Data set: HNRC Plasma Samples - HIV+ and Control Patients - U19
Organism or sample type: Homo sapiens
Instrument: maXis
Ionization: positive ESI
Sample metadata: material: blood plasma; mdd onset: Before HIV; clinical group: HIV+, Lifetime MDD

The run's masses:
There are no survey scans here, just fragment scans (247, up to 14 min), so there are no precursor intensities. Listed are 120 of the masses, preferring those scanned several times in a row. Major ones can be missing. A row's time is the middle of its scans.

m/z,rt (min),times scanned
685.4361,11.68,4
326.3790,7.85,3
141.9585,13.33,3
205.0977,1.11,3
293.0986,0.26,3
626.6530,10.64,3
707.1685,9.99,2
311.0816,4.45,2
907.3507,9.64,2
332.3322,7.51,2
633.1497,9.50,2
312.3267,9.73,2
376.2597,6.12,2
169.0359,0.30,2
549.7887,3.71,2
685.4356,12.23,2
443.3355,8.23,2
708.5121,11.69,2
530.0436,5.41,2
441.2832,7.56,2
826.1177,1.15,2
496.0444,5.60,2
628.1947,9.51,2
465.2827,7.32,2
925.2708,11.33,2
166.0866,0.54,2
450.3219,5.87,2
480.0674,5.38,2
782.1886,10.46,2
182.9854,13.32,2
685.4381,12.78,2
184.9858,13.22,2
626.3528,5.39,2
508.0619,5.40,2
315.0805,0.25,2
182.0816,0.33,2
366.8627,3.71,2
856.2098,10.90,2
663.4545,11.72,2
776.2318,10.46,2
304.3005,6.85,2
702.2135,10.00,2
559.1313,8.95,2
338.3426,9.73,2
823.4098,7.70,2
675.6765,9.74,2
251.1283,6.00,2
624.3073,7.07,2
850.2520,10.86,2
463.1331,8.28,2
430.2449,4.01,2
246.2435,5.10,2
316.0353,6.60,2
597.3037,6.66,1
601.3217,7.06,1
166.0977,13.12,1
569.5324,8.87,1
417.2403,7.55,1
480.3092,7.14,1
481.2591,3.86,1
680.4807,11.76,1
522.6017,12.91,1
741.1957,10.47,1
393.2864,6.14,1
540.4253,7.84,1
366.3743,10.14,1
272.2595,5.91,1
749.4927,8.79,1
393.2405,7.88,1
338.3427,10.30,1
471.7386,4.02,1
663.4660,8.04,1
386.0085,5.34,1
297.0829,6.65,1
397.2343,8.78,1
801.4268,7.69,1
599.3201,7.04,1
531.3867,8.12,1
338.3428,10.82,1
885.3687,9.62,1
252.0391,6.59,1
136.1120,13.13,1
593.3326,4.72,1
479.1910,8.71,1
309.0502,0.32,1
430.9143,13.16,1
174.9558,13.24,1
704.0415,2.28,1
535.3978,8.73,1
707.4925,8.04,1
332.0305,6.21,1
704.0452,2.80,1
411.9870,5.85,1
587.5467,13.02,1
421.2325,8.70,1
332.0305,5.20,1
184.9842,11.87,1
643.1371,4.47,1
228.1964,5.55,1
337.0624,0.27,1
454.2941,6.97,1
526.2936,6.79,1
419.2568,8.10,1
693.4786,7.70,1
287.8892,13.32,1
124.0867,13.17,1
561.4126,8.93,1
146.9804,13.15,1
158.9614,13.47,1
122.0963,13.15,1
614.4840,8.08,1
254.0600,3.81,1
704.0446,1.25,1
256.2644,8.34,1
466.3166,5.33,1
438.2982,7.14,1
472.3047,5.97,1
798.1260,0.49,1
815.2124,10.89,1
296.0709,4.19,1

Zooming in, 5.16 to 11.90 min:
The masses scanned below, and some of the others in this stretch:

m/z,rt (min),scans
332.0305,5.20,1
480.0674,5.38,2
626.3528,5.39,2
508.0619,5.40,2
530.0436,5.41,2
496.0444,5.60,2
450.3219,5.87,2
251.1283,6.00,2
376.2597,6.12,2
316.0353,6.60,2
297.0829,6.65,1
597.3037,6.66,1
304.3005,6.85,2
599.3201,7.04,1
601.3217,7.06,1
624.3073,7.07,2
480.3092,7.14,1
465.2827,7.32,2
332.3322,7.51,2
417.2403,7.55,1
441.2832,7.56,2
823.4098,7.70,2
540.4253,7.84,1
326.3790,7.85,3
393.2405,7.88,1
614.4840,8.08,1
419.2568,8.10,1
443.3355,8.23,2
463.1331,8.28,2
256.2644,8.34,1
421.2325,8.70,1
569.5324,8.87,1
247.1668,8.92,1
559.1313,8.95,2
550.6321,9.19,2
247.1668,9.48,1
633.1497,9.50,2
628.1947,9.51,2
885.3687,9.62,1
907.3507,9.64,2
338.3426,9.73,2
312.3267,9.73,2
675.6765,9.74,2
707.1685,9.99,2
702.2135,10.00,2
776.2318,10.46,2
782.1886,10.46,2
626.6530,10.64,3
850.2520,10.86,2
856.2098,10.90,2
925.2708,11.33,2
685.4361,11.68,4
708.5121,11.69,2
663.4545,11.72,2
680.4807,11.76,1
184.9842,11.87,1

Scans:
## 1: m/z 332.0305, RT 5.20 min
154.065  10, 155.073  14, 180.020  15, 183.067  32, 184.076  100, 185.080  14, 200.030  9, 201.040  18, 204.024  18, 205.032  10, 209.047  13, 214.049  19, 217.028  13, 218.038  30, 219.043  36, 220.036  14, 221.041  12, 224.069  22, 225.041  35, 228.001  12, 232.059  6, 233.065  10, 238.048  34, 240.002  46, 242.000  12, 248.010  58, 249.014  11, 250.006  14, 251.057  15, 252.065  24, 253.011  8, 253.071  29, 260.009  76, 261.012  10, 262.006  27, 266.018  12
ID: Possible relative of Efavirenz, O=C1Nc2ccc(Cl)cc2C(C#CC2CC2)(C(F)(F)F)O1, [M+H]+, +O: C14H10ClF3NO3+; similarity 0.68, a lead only.

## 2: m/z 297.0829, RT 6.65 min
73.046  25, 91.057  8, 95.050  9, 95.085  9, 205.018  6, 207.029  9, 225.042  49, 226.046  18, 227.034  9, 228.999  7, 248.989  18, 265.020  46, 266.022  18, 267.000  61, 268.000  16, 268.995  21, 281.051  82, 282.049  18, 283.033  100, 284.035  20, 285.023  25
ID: Fragments with one fitting formula: 95.085 C7H11+, 95.050 C6H7O+.

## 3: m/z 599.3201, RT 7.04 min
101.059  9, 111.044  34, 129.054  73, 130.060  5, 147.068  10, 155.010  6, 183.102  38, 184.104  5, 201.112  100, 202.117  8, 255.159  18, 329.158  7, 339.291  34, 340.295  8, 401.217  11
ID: Likely formula C27H51O12P ([M+H]+, ion C27H52O12P+). This scan alone may not settle the call.
Annotated peaks:
- 401.217 C20H33O8+
- 329.158 C16H25O7+
- 255.159 C14H23O4+
- 201.112 C10H17O4+
- 183.102 C10H15O3+
- 155.010 C3H8O5P+
- 129.054 C6H9O3+
- 111.044 C6H7O2+
- 101.059 C5H9O2+

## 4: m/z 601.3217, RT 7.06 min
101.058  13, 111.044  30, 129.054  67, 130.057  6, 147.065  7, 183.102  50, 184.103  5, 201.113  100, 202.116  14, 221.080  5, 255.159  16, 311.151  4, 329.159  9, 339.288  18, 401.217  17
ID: The ion is C30H49O12+.
Annotated peaks:
- 401.217 C20H33O8+
- 339.288 C21H39O3+
- 329.159 C16H25O7+
- 255.159 C14H23O4+
- 221.080 C12H13O4+
- 183.102 C10H15O3+
- 147.065 C6H11O4+
- 129.054 C6H9O3+
- 111.044 C6H7O2+

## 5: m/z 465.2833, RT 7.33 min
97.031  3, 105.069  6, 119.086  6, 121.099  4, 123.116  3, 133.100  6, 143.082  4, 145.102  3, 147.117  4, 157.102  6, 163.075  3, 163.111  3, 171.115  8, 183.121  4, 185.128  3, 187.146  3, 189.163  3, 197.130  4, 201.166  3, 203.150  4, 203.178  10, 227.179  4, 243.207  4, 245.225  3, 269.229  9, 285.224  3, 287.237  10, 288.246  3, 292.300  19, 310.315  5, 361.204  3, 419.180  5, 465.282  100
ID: Fragments with one fitting formula: 147.117 C11H15+, 145.102 C11H13+, 123.116 C9H15+, 119.086 C9H11+.

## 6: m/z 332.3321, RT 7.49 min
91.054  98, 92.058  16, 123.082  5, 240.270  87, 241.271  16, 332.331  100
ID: The ion is C23H42N+. This scan alone may not settle the call.

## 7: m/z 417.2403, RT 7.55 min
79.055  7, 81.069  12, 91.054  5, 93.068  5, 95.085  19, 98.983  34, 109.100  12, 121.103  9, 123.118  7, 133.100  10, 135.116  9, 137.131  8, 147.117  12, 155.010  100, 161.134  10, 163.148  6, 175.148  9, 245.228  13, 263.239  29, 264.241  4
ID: Ion formula probably C21H38O6P+.
Chance of each structure for C21H37O6P [M+H]+:
- CPA(18:2(9Z,12Z)/0:0), CCCCCC=CCC=CCCCCCCCC(=O)OCC1COP(=O)(O)O1 0.43
- not listed 0.57
Annotated peaks:
- 175.148 C13H19+
- 163.148 C12H19+
- 155.010 C3H8O5P+
- 147.117 C11H15+
- 135.116 C10H15+
- 133.100 C10H13+
- 123.118 C9H15+
- 109.100 C8H13+
- 98.983 H4O4P+
- 95.085 C7H11+
- 91.054 C7H7+
- 81.069 C6H9+
- 79.055 C6H7+

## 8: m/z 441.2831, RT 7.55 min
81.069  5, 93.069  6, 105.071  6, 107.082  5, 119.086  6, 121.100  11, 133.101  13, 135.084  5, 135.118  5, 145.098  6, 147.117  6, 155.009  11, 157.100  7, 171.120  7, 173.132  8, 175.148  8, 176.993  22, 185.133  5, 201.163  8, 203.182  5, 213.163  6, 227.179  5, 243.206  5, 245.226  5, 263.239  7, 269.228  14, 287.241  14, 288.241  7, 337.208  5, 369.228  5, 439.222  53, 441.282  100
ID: Fragments with one fitting formula: 173.132 C13H17+, 147.117 C11H15+, 133.101 C10H13+, 119.086 C9H11+, 81.069 C6H9+.

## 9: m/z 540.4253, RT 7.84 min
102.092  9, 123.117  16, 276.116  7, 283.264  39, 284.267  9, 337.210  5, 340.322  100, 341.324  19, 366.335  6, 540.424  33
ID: Likely formula C31H57NO6 ([M+H]+, ion C31H58NO6+). Class: Fatty Acyls.
Chance of each structure for C31H57NO6 [M+H]+:
- CCCCCCCCCCCCCCCC(=O)OCCN1C(C)(C)CC(OC(=O)CCC(=O)O)CC1(C)C (in silico) 0.23
- not listed 0.77
Annotated peaks:
- 540.424 precursor
- 366.335 C23H44NO2+
- 340.322 C21H42NO2+
- 123.117 C9H15+
- 102.092 C5H12NO+

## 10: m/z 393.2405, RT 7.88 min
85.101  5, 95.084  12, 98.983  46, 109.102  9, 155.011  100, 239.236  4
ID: The ion is C19H38O6P+.
Annotated peaks:
- 239.236 C16H31O+
- 155.011 C3H8O5P+
- 109.102 C8H13+
- 98.983 H4O4P+
- 85.101 C6H13+

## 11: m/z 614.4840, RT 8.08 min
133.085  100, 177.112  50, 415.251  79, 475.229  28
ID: [M+NH4]+ of C31H64O10; a weak lead is CCCCCCCCCCCCCOCCOCCOCCOCCOCCOCCOCCOCCOCCO or something close to it.
Chance of each structure for C31H64O10 [M+NH4]+:
- CCCCCCCCCCCCCOCCOCCOCCOCCOCCOCCOCCOCCOCCO 0.23
- not listed 0.77
Annotated peaks:
- 177.112 C8H17O4+
- 133.085 C6H13O3+

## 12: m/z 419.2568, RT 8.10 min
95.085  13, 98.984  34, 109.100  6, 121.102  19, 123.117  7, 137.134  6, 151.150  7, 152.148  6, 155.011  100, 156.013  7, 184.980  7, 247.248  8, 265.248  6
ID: Ion formula probably C21H40O6P+.
Annotated peaks:
- 155.011 C3H8O5P+
- 123.117 C9H15+
- 121.102 C9H13+
- 98.984 H4O4P+
- 95.085 C7H11+

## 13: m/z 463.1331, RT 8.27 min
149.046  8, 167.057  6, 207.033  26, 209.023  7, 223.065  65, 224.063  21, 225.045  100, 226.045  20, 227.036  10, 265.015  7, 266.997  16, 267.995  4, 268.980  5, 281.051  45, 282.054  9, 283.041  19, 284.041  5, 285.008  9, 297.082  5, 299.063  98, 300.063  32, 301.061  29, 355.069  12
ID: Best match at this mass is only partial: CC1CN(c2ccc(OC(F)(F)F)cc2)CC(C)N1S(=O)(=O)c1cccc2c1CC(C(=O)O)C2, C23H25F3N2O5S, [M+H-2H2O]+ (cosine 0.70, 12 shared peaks).

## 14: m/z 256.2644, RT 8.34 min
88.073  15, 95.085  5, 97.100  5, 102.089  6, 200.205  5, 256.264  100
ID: The ion is C16H34NO+.

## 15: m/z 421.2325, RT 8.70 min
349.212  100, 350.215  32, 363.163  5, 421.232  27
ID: Ion formula probably C18H39NaO7P+. This scan alone may not settle the call.
Chance of each structure for C18H39O7P [M+Na]+:
- Tri(butoxyethyl)phosphate, CCCCOCCOP(=O)(OCCOCCCC)OCCOCCCC 0.11
- not listed 0.89

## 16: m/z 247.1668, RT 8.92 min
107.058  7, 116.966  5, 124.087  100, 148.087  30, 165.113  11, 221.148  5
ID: Ion formula probably C12H19N6+.
Annotated peaks:
- 165.113 C8H13N4+ (C4H6N2 lost)
- 148.087 C8H10N3+ (C4H9N3 lost)
- 124.087 C6H10N3+

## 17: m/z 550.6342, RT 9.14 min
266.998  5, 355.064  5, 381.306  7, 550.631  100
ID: Likely siloxane background ion. This scan alone may not settle the call.

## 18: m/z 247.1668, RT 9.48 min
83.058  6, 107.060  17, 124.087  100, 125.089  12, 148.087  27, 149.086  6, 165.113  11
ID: Ion formula probably C12H19N6+.
Annotated peaks:
- 165.113 C8H13N4+ (C4H6N2 lost)
- 148.087 C8H10N3+ (C4H9N3 lost)
- 124.087 C6H10N3+
- 107.060 C6H7N2+

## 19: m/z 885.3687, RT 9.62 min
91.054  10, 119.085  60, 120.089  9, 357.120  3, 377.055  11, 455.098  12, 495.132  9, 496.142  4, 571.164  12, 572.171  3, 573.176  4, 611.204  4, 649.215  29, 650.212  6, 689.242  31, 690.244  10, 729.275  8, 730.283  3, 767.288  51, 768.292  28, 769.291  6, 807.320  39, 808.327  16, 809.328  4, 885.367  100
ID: [M+H]+ of C53H58O8P2; best candidate, uncertain: CC(C)(c1ccccc1)c1ccc(OP2(=O)OCC3(CO2)COP(=O)(Oc2ccc(C(C)(C)c4ccccc4)cc2C(C)(C)c2ccccc2)OC3)c(C(C)(C)c2ccccc2)c1.
Chance of each structure for C53H58O8P2 [M+H]+:
- CC(C)(c1ccccc1)c1ccc(OP2(=O)OCC3(CO2)COP(=O)(Oc2ccc(C(C)(C)c4ccccc4)cc2C(C)(C)c2ccccc2)OC3)c(C(C)(C)c2ccccc2)c1 0.55
- not listed 0.45
Annotated peaks:
- 885.367 precursor
- 808.327 C47H54O8P2+•
- 807.320 C47H53O8P2+ (C6H6 lost)
- 768.292 C51H46O3P2+•
- 729.275 C41H47O8P2+
- 649.215 C42H34O5P+
- 573.176 C36H31O3P2+
- 495.132 C23H29O8P2+
- 377.055 C14H19O8P2+
- 357.120 C13H27O7P2+
- 119.085 C9H11+
- 91.054 C7H7+

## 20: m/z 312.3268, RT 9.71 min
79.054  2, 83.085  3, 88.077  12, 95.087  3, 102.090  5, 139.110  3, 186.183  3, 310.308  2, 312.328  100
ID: Fragments with one fitting formula: 83.085 C6H11+, 79.054 C6H7+.

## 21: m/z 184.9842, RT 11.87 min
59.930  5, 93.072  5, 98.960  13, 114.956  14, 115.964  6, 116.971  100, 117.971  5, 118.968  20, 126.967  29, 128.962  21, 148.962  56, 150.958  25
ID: Likely inorganic or metal-containing ion.

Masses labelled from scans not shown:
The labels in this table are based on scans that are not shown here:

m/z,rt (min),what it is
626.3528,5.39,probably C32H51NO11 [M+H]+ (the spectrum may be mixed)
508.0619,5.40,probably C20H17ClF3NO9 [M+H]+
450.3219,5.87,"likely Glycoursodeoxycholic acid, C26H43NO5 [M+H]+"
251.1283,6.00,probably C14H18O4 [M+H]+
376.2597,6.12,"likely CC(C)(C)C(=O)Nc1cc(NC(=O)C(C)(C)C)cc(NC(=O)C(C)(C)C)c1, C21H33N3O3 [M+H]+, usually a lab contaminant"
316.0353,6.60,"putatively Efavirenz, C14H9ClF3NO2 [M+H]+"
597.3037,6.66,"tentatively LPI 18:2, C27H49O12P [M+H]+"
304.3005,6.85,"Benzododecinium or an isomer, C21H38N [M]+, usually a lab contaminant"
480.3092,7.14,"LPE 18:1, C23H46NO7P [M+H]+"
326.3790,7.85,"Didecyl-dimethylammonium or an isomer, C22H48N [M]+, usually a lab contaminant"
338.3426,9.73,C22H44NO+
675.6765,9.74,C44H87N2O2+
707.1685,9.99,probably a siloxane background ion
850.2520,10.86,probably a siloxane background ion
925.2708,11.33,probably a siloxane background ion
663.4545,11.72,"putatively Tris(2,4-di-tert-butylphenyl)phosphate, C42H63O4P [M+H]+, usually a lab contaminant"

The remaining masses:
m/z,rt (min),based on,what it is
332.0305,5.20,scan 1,unknown
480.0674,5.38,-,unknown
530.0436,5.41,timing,probably [M+Na]+ of the molecule that gives 508.0619 (C20H17ClF3NO9)
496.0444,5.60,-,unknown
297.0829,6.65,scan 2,unknown
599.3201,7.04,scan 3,probably C27H51O12P [M+H]+
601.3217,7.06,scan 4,C30H49O12+
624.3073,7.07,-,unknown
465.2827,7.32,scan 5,unknown
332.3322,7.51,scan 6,probably C23H42N+
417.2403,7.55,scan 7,tentatively C21H38O6P+
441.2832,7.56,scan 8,unknown
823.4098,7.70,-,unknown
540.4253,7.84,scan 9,probably C31H57NO6 [M+H]+
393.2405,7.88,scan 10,C19H38O6P+
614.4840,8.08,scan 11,"tentatively CCCCCCCCCCCCCOCCOCCOCCOCCOCCOCCOCCOCCOCCO or an isomer, C31H64O10 [M+NH4]+, usually a lab contaminant"
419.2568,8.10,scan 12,tentatively C21H40O6P+
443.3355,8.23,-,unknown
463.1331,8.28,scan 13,unknown
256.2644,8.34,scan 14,probably C16H34NO+
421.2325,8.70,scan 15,tentatively C18H39NaO7P+
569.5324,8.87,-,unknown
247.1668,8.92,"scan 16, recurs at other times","tentatively C12H19N6+ (perhaps background, or a peak's tail)"
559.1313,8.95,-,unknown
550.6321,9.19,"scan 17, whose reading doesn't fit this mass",unknown
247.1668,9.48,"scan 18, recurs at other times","tentatively C12H19N6+ (perhaps background, or a peak's tail)"
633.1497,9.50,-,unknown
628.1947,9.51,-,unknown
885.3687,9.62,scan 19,"tentatively CC(C)(c1ccccc1)c1ccc(OP2(=O)OCC3(CO2)COP(=O)(Oc2ccc(C(C)(C)c4ccccc4)cc2C(C)(C)c2ccccc2)OC3)c(C(C)(C)c2ccccc2)c1, C53H58O8P2 [M+H]+, usually a lab contaminant"
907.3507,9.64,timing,"probably [M+Na]+ of the molecule that gives 885.3687 (C53H58O8P2), usually a lab contaminant"
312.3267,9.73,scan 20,unknown
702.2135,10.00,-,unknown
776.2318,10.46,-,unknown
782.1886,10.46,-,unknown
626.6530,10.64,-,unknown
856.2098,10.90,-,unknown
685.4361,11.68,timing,"probably [M+Na]+ of the molecule that gives 663.4545 (putatively Tris(2,4-di-tert-butylphenyl)phosphate), usually a lab contaminant"
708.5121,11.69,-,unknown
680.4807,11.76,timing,"probably [M+NH4]+ of the molecule that gives 663.4545 (putatively Tris(2,4-di-tert-butylphenyl)phosphate), usually a lab contaminant"
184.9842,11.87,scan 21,probably an inorganic or metal-containing ion

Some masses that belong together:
- At 5.40 min, 2 masses probably come from one molecule, C20H17ClF3NO9: 508.0619 [M+H]+ and 530.0436 [M+Na]+.
- At 9.62 min, 2 masses probably come from one molecule, tentatively CC(C)(c1ccccc1)c1ccc(OP2(=O)OCC3(CO2)COP(=O)(Oc2ccc(C(C)(C)c4ccccc4)cc2C(C)(C)c2ccccc2)OC3)c(C(C)(C)c2ccccc2)c1 (C53H58O8P2), usually a lab contaminant: 885.3687 [M+H]+ and 907.3507 [M+Na]+.
- At 11.72 min, 3 masses probably come from one molecule, putatively Tris(2,4-di-tert-butylphenyl)phosphate (C42H63O4P), usually a lab contaminant: 663.4545 [M+H]+, 685.4361 [M+Na]+ and 680.4807 [M+NH4]+.